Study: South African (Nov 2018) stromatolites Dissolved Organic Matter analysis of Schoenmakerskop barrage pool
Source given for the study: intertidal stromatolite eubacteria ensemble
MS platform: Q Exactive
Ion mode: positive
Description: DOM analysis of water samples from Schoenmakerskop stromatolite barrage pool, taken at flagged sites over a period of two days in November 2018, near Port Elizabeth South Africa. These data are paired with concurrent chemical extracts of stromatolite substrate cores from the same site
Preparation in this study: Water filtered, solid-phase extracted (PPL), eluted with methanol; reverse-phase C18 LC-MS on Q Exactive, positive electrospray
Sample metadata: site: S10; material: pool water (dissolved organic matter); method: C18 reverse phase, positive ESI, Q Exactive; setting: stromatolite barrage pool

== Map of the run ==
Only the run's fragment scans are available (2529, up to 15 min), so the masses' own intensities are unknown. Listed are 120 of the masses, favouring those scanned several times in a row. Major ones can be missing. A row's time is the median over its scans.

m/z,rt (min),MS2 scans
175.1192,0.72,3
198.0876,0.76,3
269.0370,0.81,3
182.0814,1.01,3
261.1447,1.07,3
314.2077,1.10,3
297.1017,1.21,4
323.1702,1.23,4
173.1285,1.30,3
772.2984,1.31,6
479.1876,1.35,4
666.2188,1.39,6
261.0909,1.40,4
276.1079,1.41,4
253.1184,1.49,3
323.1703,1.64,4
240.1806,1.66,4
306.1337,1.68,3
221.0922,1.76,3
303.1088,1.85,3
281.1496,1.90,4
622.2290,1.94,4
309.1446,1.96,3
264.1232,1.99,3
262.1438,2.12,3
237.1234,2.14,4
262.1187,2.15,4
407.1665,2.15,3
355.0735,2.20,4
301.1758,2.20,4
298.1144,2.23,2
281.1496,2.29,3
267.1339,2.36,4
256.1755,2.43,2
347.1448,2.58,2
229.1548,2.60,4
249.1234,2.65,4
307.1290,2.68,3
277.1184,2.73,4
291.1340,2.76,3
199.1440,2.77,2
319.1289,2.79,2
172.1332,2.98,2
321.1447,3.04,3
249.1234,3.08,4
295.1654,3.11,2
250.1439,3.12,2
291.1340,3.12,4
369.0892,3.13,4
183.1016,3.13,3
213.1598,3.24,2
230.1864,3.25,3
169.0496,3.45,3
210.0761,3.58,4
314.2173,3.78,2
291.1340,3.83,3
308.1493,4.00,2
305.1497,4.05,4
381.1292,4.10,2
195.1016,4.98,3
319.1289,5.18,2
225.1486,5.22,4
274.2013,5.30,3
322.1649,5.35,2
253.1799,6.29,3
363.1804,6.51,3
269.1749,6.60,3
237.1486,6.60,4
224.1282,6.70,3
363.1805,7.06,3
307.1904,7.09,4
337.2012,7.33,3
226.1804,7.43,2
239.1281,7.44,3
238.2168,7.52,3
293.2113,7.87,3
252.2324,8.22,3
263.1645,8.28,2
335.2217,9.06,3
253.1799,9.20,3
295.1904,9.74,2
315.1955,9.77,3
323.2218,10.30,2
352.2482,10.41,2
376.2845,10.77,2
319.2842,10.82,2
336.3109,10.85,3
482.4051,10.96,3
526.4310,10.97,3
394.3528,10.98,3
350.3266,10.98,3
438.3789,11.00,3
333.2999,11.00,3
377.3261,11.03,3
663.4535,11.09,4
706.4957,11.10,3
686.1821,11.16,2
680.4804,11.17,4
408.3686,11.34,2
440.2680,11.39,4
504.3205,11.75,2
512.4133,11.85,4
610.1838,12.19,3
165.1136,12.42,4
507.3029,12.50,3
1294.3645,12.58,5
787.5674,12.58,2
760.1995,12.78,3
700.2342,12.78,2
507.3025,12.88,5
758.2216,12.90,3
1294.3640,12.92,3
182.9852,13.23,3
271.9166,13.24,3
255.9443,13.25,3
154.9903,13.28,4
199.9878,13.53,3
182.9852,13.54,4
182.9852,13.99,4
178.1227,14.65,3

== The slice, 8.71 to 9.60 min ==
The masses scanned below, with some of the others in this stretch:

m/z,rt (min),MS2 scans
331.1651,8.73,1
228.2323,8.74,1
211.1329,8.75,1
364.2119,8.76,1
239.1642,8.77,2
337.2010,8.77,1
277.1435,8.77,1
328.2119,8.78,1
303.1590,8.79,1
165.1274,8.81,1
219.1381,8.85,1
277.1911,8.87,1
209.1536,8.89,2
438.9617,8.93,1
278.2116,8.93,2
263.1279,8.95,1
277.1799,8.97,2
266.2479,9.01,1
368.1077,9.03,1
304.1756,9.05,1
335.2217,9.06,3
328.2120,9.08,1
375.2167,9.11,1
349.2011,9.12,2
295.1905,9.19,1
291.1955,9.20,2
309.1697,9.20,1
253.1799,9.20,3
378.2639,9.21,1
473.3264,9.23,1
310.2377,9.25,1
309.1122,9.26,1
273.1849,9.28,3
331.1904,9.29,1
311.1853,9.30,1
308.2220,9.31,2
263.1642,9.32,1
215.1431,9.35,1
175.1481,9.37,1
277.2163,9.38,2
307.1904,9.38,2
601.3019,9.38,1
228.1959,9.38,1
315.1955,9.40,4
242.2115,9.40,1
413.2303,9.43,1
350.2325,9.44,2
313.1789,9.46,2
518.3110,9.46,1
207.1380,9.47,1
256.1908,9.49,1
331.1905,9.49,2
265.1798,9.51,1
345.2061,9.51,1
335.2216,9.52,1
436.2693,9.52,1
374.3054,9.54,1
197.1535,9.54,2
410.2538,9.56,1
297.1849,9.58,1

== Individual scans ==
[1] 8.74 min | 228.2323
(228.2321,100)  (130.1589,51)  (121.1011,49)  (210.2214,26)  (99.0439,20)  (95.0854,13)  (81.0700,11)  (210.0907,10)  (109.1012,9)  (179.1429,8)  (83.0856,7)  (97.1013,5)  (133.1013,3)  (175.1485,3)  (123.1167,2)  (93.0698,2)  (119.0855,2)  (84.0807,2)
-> C14H30NO+; most likely C14H29NO as [M+H]+. No structure assigned. Confidence 0.84.
Peaks:
- 228.2321 C14H30NO+ precursor
- 210.2214 C14H28N+ (loss of H2O)
- 130.1589 C8H20N+ (loss of C6H10O)
- 123.1167 C9H15+
- 109.1012 C8H13+
- 97.1013 C7H13+ (loss of C7H17NO)
- 95.0854 C7H11+
- 93.0698 C7H9+
- 83.0856 C6H11+ (loss of C8H19NO)
- 81.0700 C6H9+
Ranked candidates for C14H29NO [M+H]+:
- 1-(octylamino)cyclohexan-1-ol, CCCCCCCCNC1(O)CCCCC1: 0.42
- other: 0.58

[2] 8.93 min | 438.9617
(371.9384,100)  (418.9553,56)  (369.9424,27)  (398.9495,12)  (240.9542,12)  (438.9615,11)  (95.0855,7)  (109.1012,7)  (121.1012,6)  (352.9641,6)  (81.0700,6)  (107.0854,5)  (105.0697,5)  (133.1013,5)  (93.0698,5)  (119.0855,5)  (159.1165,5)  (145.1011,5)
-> Mass differences fit HF to 418.9553. By mass alone: 159.1165 C12H15+, 133.1013 C10H13+, 119.0855 C9H11+, 109.1012 C8H13+, 107.0854 C8H11+, 105.0697 C8H9+, 95.0855 C7H11+, 93.0698 C7H9+, 81.0700 C6H9+. No confident formula. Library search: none.

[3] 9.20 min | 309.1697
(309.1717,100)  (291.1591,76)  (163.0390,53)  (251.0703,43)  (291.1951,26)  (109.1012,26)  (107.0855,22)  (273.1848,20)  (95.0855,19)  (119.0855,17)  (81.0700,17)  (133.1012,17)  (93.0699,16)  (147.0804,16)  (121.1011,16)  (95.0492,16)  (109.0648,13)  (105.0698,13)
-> Mass differences fit H2O to 291.1591. By mass alone: 133.1012 C10H13+, 119.0855 C9H11+, 109.1012 C8H13+, 109.0648 C7H9O+, 107.0855 C8H11+, 105.0698 C8H9+, 95.0855 C7H11+, 95.0492 C6H7O+, 93.0699 C7H9+, 81.0700 C6H9+. No confident formula. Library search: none.

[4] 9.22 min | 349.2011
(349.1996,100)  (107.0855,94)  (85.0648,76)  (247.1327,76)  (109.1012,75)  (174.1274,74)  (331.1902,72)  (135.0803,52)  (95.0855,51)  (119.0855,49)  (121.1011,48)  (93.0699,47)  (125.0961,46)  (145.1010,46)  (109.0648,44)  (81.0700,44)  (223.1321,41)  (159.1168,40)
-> Ion formula C20H29O5+; adduct and structure open. Confidence 1.00.
Peaks:
- 349.1996 C20H29O5+ precursor
- 331.1902 C20H27O4+ (loss of H2O)
- 247.1327 C15H19O3+ (loss of C5H10O2)
- 223.1321 C13H19O3+ (loss of C7H10O2)
- 159.1168 C12H15+ (loss of C8H14O5)
- 145.1010 C11H13+
- 135.0803 C9H11O+
- 125.0961 C8H13O+
- 119.0855 C9H11+
- 109.1012 C8H13+
- 109.0648 C7H9O+
- 107.0855 C8H11+
- 95.0855 C7H11+
- 93.0699 C7H9+
- 85.0648 C5H9O+
- 81.0700 C6H9+

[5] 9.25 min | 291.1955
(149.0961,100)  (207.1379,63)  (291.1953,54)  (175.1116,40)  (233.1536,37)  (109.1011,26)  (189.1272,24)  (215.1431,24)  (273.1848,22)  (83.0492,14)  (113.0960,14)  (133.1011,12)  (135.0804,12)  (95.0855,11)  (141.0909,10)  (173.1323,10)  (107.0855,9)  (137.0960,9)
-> Ion formula C18H27O3+; adduct and structure open. Confidence 1.00.
Peaks:
- 291.1953 C18H27O3+ precursor
- 273.1848 C18H25O2+ (loss of H2O)
- 233.1536 C15H21O2+ (loss of C3H6O)
- 215.1431 C15H19O+ (loss of C3H8O2)
- 207.1379 C13H19O2+ (loss of C5H8O)
- 189.1272 C13H17O+ (loss of C5H10O2)
- 175.1116 C12H15O+ (loss of C6H12O2)
- 173.1323 C13H17+ (loss of C5H10O3)
- 149.0961 C10H13O+ (loss of C8H14O2)
- 141.0909 C8H13O2+ (loss of C10H14O)
- 137.0960 C9H13O+ (loss of C9H14O2)
- 135.0804 C9H11O+ (loss of C9H16O2)
- 133.1011 C10H13+ (loss of C8H14O3)
- 113.0960 C7H13O+ (loss of C11H14O2)
- 109.1011 C8H13+ (loss of C10H14O3)
- 107.0855 C8H11+ (loss of C10H16O3)
- 95.0855 C7H11+ (loss of C11H16O3)
- 83.0492 C5H7O+

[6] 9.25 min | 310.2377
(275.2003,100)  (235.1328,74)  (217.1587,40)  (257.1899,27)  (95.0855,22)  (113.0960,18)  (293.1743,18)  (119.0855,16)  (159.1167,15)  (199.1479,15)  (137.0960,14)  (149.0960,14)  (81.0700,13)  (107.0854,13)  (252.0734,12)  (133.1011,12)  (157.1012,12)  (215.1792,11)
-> C18H32NO3+; most likely C18H28O3 as [M+NH4]+. No structure assigned. Confidence 0.98.
Peaks:
- 275.2003 C18H27O2+ (loss of H2O + NH3)
- 257.1899 C18H25O+ (loss of 2 H2O + NH3)
- 217.1587 C15H21O+
- 215.1792 C16H23+
- 199.1479 C15H19+
- 159.1167 C12H15+
- 157.1012 C12H13+
- 149.0960 C10H13O+ (loss of C8H19NO2)
- 137.0960 C9H13O+ (loss of C9H19NO2)
- 133.1011 C10H13+ (loss of C8H19NO3)
- 119.0855 C9H11+ (loss of C9H21NO3)
- 113.0960 C7H13O+ (loss of C11H19NO2)
- 107.0854 C8H11+
- 95.0855 C7H11+
- 81.0700 C6H9+

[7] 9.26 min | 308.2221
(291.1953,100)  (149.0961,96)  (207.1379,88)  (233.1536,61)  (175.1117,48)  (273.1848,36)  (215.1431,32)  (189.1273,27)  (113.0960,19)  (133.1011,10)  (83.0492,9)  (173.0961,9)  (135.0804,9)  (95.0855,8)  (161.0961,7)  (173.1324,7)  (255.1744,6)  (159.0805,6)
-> Ion formula C18H30NO3+; adduct and structure open. Confidence 1.00.
Peaks:
- 291.1953 C18H27O3+ (loss of NH3)
- 273.1848 C18H25O2+ (loss of H2O + NH3)
- 255.1744 C18H23O+ (loss of 2 H2O + NH3)
- 233.1536 C15H21O2+ (loss of C3H9NO)
- 215.1431 C15H19O+
- 207.1379 C13H19O2+ (loss of C5H11NO)
- 189.1273 C13H17O+ (loss of C5H13NO2)
- 175.1117 C12H15O+ (loss of C6H15NO2)
- 173.1324 C13H17+ (loss of C5H13NO3)
- 161.0961 C11H13O+ (loss of C7H17NO2)
- 159.0805 C11H11O+
- 149.0961 C10H13O+ (loss of C8H17NO2)
- 135.0804 C9H11O+ (loss of C9H19NO2)
- 133.1011 C10H13+ (loss of C8H17NO3)
- 113.0960 C7H13O+ (loss of C11H17NO2)
- 95.0855 C7H11+
- 83.0492 C5H7O+

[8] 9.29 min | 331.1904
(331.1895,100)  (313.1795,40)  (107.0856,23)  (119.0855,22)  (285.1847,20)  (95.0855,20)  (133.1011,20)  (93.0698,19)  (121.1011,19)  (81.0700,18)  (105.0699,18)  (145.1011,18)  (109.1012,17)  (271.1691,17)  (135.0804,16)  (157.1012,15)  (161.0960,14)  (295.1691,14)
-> Ion formula C20H27O4+; adduct and structure open. Confidence 1.00.
Peaks:
- 331.1895 C20H27O4+ precursor
- 313.1795 C20H25O3+ (loss of H2O)
- 295.1691 C20H23O2+ (loss of 2 H2O)
- 285.1847 C19H25O2+ (loss of CH2O2)
- 271.1691 C18H23O2+ (loss of C2H4O2)
- 161.0960 C11H13O+ (loss of C9H14O3)
- 157.1012 C12H13+ (loss of C8H14O4)
- 145.1011 C11H13+ (loss of C9H14O4)
- 135.0804 C9H11O+ (loss of C11H16O3)
- 133.1011 C10H13+ (loss of C10H14O4)
- 119.0855 C9H11+
- 109.1012 C8H13+
- 107.0856 C8H11+
- 105.0699 C8H9+
- 95.0855 C7H11+
- 93.0698 C7H9+
- 81.0700 C6H9+

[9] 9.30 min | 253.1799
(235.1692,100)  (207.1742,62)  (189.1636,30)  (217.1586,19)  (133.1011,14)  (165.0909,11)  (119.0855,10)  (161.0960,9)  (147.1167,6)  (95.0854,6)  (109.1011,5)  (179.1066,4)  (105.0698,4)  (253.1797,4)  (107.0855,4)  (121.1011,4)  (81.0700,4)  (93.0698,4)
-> C15H25O3+; most likely C15H24O3 as [M+H]+. No structure assigned. Confidence 0.92.
Peaks:
- 253.1797 C15H25O3+ precursor
- 235.1692 C15H23O2+ (loss of H2O)
- 217.1586 C15H21O+ (loss of 2 H2O)
- 207.1742 C14H23O+ (loss of CH2O2)
- 189.1636 C14H21+ (loss of CH2O2 + H2O)
- 179.1066 C11H15O2+ (loss of C4H10O)
- 165.0909 C10H13O2+ (loss of C5H12O)
- 147.1167 C11H15+ (loss of C4H10O3)
- 133.1011 C10H13+ (loss of C5H12O3)
- 119.0855 C9H11+ (loss of C6H14O3)
- 109.1011 C8H13+ (loss of C7H12O3)
- 107.0855 C8H11+ (loss of C7H14O3)
- 105.0698 C8H9+ (loss of C7H16O3)
- 95.0854 C7H11+ (loss of C8H14O3)

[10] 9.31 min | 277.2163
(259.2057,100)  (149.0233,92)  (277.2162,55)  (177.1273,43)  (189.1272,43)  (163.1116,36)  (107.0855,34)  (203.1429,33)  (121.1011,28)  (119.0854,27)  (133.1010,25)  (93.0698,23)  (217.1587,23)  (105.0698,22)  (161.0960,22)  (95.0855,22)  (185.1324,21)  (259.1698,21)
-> Ion formula C18H29O2+; adduct and structure open. Confidence 1.00.
Peaks:
- 277.2162 C18H29O2+ precursor
- 259.2057 C18H27O+ (loss of H2O)
- 217.1587 C15H21O+ (loss of C3H8O)
- 203.1429 C14H19O+ (loss of C4H10O)
- 189.1272 C13H17O+ (loss of C5H12O)
- 177.1273 C12H17O+ (loss of C6H12O)
- 163.1116 C11H15O+ (loss of C7H14O)
- 161.0960 C11H13O+ (loss of C7H16O)
- 133.1010 C10H13+ (loss of C8H16O2)
- 119.0854 C9H11+ (loss of C9H18O2)
- 107.0855 C8H11+ (loss of C10H18O2)
- 105.0698 C8H9+ (loss of C10H20O2)
- 95.0855 C7H11+ (loss of C11H18O2)
- 93.0698 C7H9+ (loss of C11H20O2)
Ranked candidates for C18H28O2 [M+H]+:
- CC1=C2CC3CCC(CCCCO)C2(CC1=O)C3(C)C: 0.04
- CC1=CC(=O)CC2C1(C)CCC1CC(C)(O)CCC12C: 0.03
- Bolandiol, CC12CCC3C4CCC(O)C=C4CCC3C1CCC2O: 0.03
- other: 0.90

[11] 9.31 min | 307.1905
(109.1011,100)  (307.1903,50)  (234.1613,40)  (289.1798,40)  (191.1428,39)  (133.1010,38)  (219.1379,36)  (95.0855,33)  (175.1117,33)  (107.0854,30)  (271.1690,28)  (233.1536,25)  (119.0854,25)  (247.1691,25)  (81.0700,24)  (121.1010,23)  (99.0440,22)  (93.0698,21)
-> Ion formula C18H27O4+; adduct and structure open. Confidence 1.00.
Peaks:
- 307.1903 C18H27O4+ precursor
- 289.1798 C18H25O3+ (loss of H2O)
- 271.1690 C18H23O2+ (loss of 2 H2O)
- 247.1691 C16H23O2+ (loss of C2H4O2)
- 234.1613 C15H22O2+•
- 233.1536 C15H21O2+ (loss of C3H6O2)
- 219.1379 C14H19O2+ (loss of C4H8O2)
- 191.1428 C13H19O+ (loss of C5H8O3)
- 175.1117 C12H15O+ (loss of C6H12O3)
- 133.1010 C10H13+ (loss of C8H14O4)
- 119.0854 C9H11+ (loss of C9H16O4)
- 109.1011 C8H13+ (loss of C10H14O4)
- 107.0854 C8H11+
- 99.0440 C5H7O2+
- 95.0855 C7H11+
- 93.0698 C7H9+
- 81.0700 C6H9+
Ranked candidates:
- Hymeglusin, CC(=CC(=O)O)C=C(C)CC(C)CCCCC1OC(=O)C1CO as [M+H-H2O]+: 0.06
- Libertalide N, CC1CCC2C(C1)CC1OCC(=CC=O)C(=O)C2(C)C1(C)O as [M+H]+: 0.04
- other: 0.90

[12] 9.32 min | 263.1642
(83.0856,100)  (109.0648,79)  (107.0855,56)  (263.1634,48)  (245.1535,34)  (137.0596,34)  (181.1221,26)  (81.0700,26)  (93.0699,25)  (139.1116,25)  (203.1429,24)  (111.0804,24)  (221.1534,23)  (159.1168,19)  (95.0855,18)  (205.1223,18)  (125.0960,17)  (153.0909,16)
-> Ion formula C16H23O3+; adduct and structure open. Confidence 1.00.
Peaks:
- 263.1634 C16H23O3+ precursor
- 245.1535 C16H21O2+ (loss of H2O)
- 221.1534 C14H21O2+ (loss of C2H2O)
- 205.1223 C13H17O2+ (loss of C3H6O)
- 203.1429 C14H19O+ (loss of C2H4O2)
- 181.1221 C11H17O2+ (loss of C5H6O)
- 159.1168 C12H15+ (loss of C4H8O3)
- 153.0909 C9H13O2+ (loss of C7H10O)
- 139.1116 C9H15O+ (loss of C7H8O2)
- 137.0596 C8H9O2+ (loss of C8H14O)
- 125.0960 C8H13O+ (loss of C8H10O2)
- 111.0804 C7H11O+ (loss of C9H12O2)
- 109.0648 C7H9O+ (loss of C9H14O2)
- 107.0855 C8H11+ (loss of C8H12O3)
- 95.0855 C7H11+ (loss of C9H12O3)
- 93.0699 C7H9+ (loss of C9H14O3)
- 83.0856 C6H11+ (loss of C10H12O3)
- 81.0700 C6H9+ (loss of C10H14O3)

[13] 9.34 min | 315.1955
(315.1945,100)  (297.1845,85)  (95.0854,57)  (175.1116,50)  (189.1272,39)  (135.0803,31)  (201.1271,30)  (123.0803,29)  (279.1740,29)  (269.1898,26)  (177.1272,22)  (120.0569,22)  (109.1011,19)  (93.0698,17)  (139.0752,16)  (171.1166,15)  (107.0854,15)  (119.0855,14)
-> Ion formula C20H27O3+; adduct and structure open. Confidence 1.00.
Peaks:
- 315.1945 C20H27O3+ precursor
- 297.1845 C20H25O2+ (loss of H2O)
- 279.1740 C20H23O+ (loss of 2 H2O)
- 269.1898 C19H25O+ (loss of CH2O2)
- 201.1271 C14H17O+ (loss of C6H10O2)
- 189.1272 C13H17O+ (loss of C7H10O2)
- 177.1272 C12H17O+ (loss of C8H10O2)
- 175.1116 C12H15O+ (loss of C8H12O2)
- 171.1166 C13H15+ (loss of C7H12O3)
- 139.0752 C8H11O2+ (loss of C12H16O)
- 135.0803 C9H11O+ (loss of C11H16O2)
- 123.0803 C8H11O+ (loss of C12H16O2)
- 120.0569 C8H8O+•
- 119.0855 C9H11+ (loss of C11H16O3)
- 109.1011 C8H13+
- 107.0854 C8H11+
- 95.0854 C7H11+
- 93.0698 C7H9+

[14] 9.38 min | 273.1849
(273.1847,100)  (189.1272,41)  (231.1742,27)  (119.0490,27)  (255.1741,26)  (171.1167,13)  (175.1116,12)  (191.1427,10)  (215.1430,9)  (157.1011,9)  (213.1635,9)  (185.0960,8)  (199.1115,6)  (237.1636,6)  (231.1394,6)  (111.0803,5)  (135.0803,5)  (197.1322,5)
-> Ion formula C18H25O2+; adduct and structure open. Confidence 0.99.
Peaks:
- 273.1847 C18H25O2+ precursor
- 255.1741 C18H23O+ (loss of H2O)
- 237.1636 C18H21+ (loss of 2 H2O)
- 231.1742 C16H23O+ (loss of C2H2O)
- 215.1430 C15H19O+ (loss of C3H6O)
- 213.1635 C16H21+ (loss of C2H4O2)
- 199.1115 C14H15O+ (loss of C4H10O)
- 197.1322 C15H17+ (loss of C3H8O2)
- 191.1427 C13H19O+ (loss of C5H6O)
- 189.1272 C13H17O+ (loss of C5H8O)
- 185.0960 C13H13O+ (loss of C5H12O)
- 175.1116 C12H15O+ (loss of C6H10O)
- 171.1167 C13H15+ (loss of C5H10O2)
- 157.1011 C12H13+ (loss of C6H12O2)
- 135.0803 C9H11O+ (loss of C9H14O)
- 119.0490 C8H7O+ (loss of C10H18O)
- 111.0803 C7H11O+ (loss of C11H14O)

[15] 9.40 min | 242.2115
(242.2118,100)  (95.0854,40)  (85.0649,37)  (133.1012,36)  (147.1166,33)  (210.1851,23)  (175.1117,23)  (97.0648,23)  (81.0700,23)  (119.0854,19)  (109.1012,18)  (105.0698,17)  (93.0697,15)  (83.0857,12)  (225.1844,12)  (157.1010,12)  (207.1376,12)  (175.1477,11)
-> C14H28NO2+; most likely C14H27NO2 as [M+H]+. No structure assigned. Confidence 0.85.
Peaks:
- 242.2118 C14H28NO2+ precursor
- 225.1844 C14H25O2+ (loss of NH3)
- 210.1851 C13H24NO+ (loss of CH4O)
- 175.1477 C13H19+
- 147.1166 C11H15+
- 133.1012 C10H13+
- 119.0854 C9H11+
- 109.1012 C8H13+ (loss of C6H15NO2)
- 105.0698 C8H9+
- 97.0648 C6H9O+ (loss of C8H19NO)
- 95.0854 C7H11+ (loss of C7H17NO2)
- 93.0697 C7H9+
- 85.0649 C5H9O+ (loss of C9H19NO)
- 83.0857 C6H11+ (loss of C8H17NO2)
- 81.0700 C6H9+ (loss of C8H19NO2)
Ranked candidates for C14H27NO2 [M+H]+:
- methyl (Z)-13-aminotridec-8-enoate, COC(=O)CCCCCCC=CCCCCN: 0.54
- other: 0.46

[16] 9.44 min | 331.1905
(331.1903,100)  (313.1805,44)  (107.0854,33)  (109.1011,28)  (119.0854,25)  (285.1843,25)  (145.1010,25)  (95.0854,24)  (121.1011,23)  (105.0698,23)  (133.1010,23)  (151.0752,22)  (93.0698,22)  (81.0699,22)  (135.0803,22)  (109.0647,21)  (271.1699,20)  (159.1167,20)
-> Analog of 3,8,12,16-tetramethyl-7,18-dioxatricyclo[13.3.0.06,8]octadeca-2,11,15-trien-17-one (CC1=CCCC2(C)OC2CCC(C)=CC2OC(=O)C(C)=C2CC1); mass difference +13.9793, +O -H2. So [M+H]+ of C20H26O4. The formula is firmer than the structure.
Peaks:
- 331.1903 C20H27O4+ precursor
- 313.1805 C20H25O3+ (loss of H2O)
- 285.1843 C19H25O2+ (loss of CH2O2)
- 271.1699 C18H23O2+ (loss of C2H4O2)
- 159.1167 C12H15+ (loss of C8H12O4)
- 145.1010 C11H13+ (loss of C9H14O4)
- 135.0803 C9H11O+ (loss of C11H16O3)
- 133.1010 C10H13+ (loss of C10H14O4)
- 119.0854 C9H11+
- 109.1011 C8H13+
- 109.0647 C7H9O+
- 107.0854 C8H11+
- 105.0698 C8H9+
- 95.0854 C7H11+
- 93.0698 C7H9+
- 81.0699 C6H9+

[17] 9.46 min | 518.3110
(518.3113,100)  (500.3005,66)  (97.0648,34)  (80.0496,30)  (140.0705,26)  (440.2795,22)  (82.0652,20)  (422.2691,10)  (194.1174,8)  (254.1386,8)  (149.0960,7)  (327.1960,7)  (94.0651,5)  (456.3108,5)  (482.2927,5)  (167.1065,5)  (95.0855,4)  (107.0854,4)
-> Ion formula C29H44NO7+; adduct and structure open. Confidence 0.98.
Peaks:
- 518.3113 C29H44NO7+ precursor
- 500.3005 C29H42NO6+ (loss of H2O)
- 456.3108 C28H42NO4+ (loss of CH2O3)
- 440.2795 C27H38NO4+ (loss of C2H6O3)
- 422.2691 C27H36NO3+
- 327.1960 C21H27O3+ (loss of C8H17NO4)
- 254.1386 C13H20NO4+
- 194.1174 C11H16NO2+
- 167.1065 C10H15O2+
- 149.0960 C10H13O+
- 140.0705 C7H10NO2+
- 107.0854 C8H11+
- 97.0648 C6H9O+
- 95.0855 C7H11+
- 94.0651 C6H8N+
- 82.0652 C5H8N+
- 80.0496 C5H6N+

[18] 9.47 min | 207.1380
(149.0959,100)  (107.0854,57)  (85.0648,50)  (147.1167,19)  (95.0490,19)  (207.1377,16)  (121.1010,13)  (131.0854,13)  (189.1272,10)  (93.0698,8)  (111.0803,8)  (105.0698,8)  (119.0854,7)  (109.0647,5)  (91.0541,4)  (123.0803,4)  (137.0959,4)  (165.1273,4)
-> Ion formula C13H19O2+; adduct and structure open. Confidence 1.00.
Peaks:
- 207.1377 C13H19O2+ precursor
- 189.1272 C13H17O+ (loss of H2O)
- 165.1273 C11H17O+ (loss of C2H2O)
- 149.0959 C10H13O+ (loss of C3H6O)
- 147.1167 C11H15+ (loss of C2H4O2)
- 137.0959 C9H13O+ (loss of C4H6O)
- 131.0854 C10H11+ (loss of C3H8O2)
- 123.0803 C8H11O+ (loss of C5H8O)
- 119.0854 C9H11+ (loss of C4H8O2)
- 111.0803 C7H11O+ (loss of C6H8O)
- 109.0647 C7H9O+ (loss of C6H10O)
- 107.0854 C8H11+ (loss of C5H8O2)
- 105.0698 C8H9+ (loss of C5H10O2)
- 95.0490 C6H7O+ (loss of C7H12O)
- 93.0698 C7H9+ (loss of C6H10O2)
- 91.0541 C7H7+ (loss of C6H12O2)
- 85.0648 C5H9O+ (loss of C8H10O)

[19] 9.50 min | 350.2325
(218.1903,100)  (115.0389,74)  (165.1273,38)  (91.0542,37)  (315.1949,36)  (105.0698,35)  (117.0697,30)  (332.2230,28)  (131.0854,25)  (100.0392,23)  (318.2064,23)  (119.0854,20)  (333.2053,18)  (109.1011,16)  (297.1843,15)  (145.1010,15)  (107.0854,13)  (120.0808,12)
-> Ion formula C20H32NO4+; adduct and structure open. Confidence 1.00.
Peaks:
- 333.2053 C20H29O4+ (loss of NH3)
- 318.2064 C19H28NO3+ (loss of CH4O)
- 315.1949 C20H27O3+ (loss of H2O + NH3)
- 297.1843 C20H25O2+ (loss of 2 H2O + NH3)
- 218.1903 C15H24N+ (loss of C5H8O4)
- 165.1273 C11H17O+ (loss of C9H15NO3)
- 145.1010 C11H13+
- 131.0854 C10H11+
- 120.0808 C8H10N+
- 119.0854 C9H11+
- 117.0697 C9H9+
- 115.0389 C5H7O3+
- 109.1011 C8H13+
- 107.0854 C8H11+
- 105.0698 C8H9+
- 100.0392 C4H6NO2+
- 91.0542 C7H7+

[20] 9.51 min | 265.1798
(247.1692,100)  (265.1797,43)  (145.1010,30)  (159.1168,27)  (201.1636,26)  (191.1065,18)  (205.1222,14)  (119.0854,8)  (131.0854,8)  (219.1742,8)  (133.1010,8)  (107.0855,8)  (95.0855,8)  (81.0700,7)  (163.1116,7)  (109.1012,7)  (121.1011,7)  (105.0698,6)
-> Ion formula C16H25O3+; adduct and structure open. Confidence 1.00.
Peaks:
- 265.1797 C16H25O3+ precursor
- 247.1692 C16H23O2+ (loss of H2O)
- 219.1742 C15H23O+ (loss of CH2O2)
- 205.1222 C13H17O2+ (loss of C3H8O)
- 201.1636 C15H21+ (loss of CH2O2 + H2O)
- 191.1065 C12H15O2+ (loss of C4H10O)
- 163.1116 C11H15O+ (loss of C5H10O2)
- 159.1168 C12H15+ (loss of C4H10O3)
- 145.1010 C11H13+ (loss of C5H12O3)
- 133.1010 C10H13+ (loss of C6H12O3)
- 131.0854 C10H11+ (loss of C6H14O3)
- 119.0854 C9H11+ (loss of C7H14O3)
- 109.1012 C8H13+ (loss of C8H12O3)
- 107.0855 C8H11+ (loss of C8H14O3)
- 105.0698 C8H9+ (loss of C8H16O3)
- 95.0855 C7H11+ (loss of C9H14O3)
- 81.0700 C6H9+ (loss of C10H16O3)

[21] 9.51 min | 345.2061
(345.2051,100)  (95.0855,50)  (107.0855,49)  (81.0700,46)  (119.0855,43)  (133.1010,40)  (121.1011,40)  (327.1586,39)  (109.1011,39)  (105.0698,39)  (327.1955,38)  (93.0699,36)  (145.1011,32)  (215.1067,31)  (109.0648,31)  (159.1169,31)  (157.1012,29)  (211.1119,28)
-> Ion formula C21H29O4+; adduct and structure open. Confidence 1.00.
Peaks:
- 345.2051 C21H29O4+ precursor
- 327.1955 C21H27O3+ (loss of H2O)
- 215.1067 C14H15O2+ (loss of C7H14O2)
- 211.1119 C15H15O+ (loss of C6H14O3)
- 159.1169 C12H15+ (loss of C9H14O4)
- 157.1012 C12H13+ (loss of C9H16O4)
- 145.1011 C11H13+
- 133.1010 C10H13+
- 119.0855 C9H11+
- 109.1011 C8H13+
- 109.0648 C7H9O+
- 107.0855 C8H11+
- 105.0698 C8H9+
- 95.0855 C7H11+
- 93.0699 C7H9+
- 81.0700 C6H9+

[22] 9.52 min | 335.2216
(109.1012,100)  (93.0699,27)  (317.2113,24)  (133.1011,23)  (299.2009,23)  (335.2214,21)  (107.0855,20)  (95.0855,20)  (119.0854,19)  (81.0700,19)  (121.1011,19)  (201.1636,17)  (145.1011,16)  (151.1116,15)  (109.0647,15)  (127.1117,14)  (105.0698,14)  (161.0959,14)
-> Level 3: related to the [M+H-2H2O]+ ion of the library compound, CC1CCC2(CO)C(C(=O)O)=CCCC2C1(C)CCC(CO)CCO, with +O (+15.9949 Da). That gives C20H31O4+. Treat the relationship as a lead only.
Peaks:
- 335.2214 C20H31O4+ precursor
- 317.2113 C20H29O3+ (loss of H2O)
- 299.2009 C20H27O2+ (loss of 2 H2O)
- 161.0959 C11H13O+ (loss of C9H18O3)
- 151.1116 C10H15O+ (loss of C10H16O3)
- 145.1011 C11H13+ (loss of C9H18O4)
- 133.1011 C10H13+
- 119.0854 C9H11+
- 109.1012 C8H13+
- 109.0647 C7H9O+
- 107.0855 C8H11+
- 105.0698 C8H9+
- 95.0855 C7H11+
- 93.0699 C7H9+
- 81.0700 C6H9+

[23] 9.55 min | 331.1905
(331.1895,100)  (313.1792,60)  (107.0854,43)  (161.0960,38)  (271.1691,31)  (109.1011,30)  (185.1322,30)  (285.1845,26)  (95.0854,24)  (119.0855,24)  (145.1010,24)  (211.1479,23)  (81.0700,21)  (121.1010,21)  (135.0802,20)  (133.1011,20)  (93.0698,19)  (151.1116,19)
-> Ion formula C20H27O4+; adduct and structure open. Confidence 1.00.
Peaks:
- 331.1895 C20H27O4+ precursor
- 313.1792 C20H25O3+ (loss of H2O)
- 285.1845 C19H25O2+ (loss of CH2O2)
- 271.1691 C18H23O2+ (loss of C2H4O2)
- 211.1479 C16H19+ (loss of C4H8O4)
- 185.1322 C14H17+ (loss of C6H10O4)
- 161.0960 C11H13O+ (loss of C9H14O3)
- 151.1116 C10H15O+ (loss of C10H12O3)
- 145.1010 C11H13+ (loss of C9H14O4)
- 135.0802 C9H11O+ (loss of C11H16O3)
- 133.1011 C10H13+ (loss of C10H14O4)
- 119.0855 C9H11+
- 109.1011 C8H13+
- 107.0854 C8H11+
- 95.0854 C7H11+
- 93.0698 C7H9+
- 81.0700 C6H9+

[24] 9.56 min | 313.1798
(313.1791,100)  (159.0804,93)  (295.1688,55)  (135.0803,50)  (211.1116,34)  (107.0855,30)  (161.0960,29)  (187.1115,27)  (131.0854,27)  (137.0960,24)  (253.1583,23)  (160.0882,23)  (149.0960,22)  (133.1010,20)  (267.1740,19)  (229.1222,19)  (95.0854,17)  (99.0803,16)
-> Ion formula C20H25O3+; adduct and structure open. Confidence 1.00.
Peaks:
- 313.1791 C20H25O3+ precursor
- 295.1688 C20H23O2+ (loss of H2O)
- 267.1740 C19H23O+ (loss of CH2O2)
- 253.1583 C18H21O+ (loss of C2H4O2)
- 229.1222 C15H17O2+ (loss of C5H8O)
- 211.1116 C15H15O+ (loss of C5H10O2)
- 187.1115 C13H15O+ (loss of C7H10O2)
- 161.0960 C11H13O+ (loss of C9H12O2)
- 160.0882 C11H12O+•
- 159.0804 C11H11O+ (loss of C9H14O2)
- 149.0960 C10H13O+ (loss of C10H12O2)
- 137.0960 C9H13O+ (loss of C11H12O2)
- 135.0803 C9H11O+ (loss of C11H14O2)
- 133.1010 C10H13+ (loss of C10H12O3)
- 131.0854 C10H11+ (loss of C10H14O3)
- 107.0855 C8H11+
- 99.0803 C6H11O+
- 95.0854 C7H11+

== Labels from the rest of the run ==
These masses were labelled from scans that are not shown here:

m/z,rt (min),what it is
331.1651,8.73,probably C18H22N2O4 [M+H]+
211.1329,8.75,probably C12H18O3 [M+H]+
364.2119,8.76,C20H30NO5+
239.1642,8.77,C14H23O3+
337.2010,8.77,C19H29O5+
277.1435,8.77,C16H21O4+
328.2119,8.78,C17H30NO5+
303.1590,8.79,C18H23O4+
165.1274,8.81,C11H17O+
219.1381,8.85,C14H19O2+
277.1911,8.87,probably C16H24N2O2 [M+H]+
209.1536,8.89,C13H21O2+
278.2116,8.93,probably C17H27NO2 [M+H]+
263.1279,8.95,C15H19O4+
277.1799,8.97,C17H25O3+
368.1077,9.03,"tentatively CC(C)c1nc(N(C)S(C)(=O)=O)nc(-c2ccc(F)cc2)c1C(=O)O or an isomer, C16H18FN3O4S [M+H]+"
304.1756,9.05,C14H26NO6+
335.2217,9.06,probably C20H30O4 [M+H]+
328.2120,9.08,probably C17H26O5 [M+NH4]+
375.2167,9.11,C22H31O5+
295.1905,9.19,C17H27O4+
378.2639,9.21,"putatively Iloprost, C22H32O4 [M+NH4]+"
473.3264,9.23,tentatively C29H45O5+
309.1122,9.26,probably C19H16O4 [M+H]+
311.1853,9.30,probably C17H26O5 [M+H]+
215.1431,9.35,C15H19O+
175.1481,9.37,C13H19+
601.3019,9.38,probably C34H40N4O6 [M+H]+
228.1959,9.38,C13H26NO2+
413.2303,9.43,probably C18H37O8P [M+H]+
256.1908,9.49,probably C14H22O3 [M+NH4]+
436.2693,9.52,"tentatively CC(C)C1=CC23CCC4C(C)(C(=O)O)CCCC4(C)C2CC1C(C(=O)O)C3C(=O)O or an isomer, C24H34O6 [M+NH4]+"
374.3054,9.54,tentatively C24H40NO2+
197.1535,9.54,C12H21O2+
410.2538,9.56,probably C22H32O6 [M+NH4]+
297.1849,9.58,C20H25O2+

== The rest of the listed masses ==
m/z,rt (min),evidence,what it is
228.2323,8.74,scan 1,probably C14H29NO [M+H]+
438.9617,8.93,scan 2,unknown
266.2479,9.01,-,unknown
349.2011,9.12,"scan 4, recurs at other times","C20H29O5+ (perhaps background, or a peak's tail)"
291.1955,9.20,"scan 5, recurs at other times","C18H27O3+ (perhaps background, or a peak's tail)"
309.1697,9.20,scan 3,unknown
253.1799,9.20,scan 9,probably C15H24O3 [M+H]+
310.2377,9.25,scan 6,probably C18H28O3 [M+NH4]+
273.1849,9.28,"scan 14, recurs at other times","C18H25O2+ (perhaps background, or a peak's tail)"
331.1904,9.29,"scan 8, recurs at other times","C20H27O4+ (perhaps background, or a peak's tail)"
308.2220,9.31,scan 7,C18H30NO3+
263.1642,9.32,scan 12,C16H23O3+
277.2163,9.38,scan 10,C18H29O2+
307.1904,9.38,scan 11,C18H27O4+
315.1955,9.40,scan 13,C20H27O3+
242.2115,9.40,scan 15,probably C14H27NO2 [M+H]+
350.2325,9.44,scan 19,C20H32NO4+
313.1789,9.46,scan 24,C20H25O3+
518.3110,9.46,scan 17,C29H44NO7+
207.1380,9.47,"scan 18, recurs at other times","C13H19O2+ (perhaps background, or a peak's tail)"
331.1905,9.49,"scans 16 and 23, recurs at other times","probably C20H26O4 [M+H]+ (perhaps background, or a peak's tail)"
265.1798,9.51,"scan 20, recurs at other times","C16H25O3+ (perhaps background, or a peak's tail)"
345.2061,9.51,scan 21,C21H29O4+
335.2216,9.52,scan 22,C20H31O4+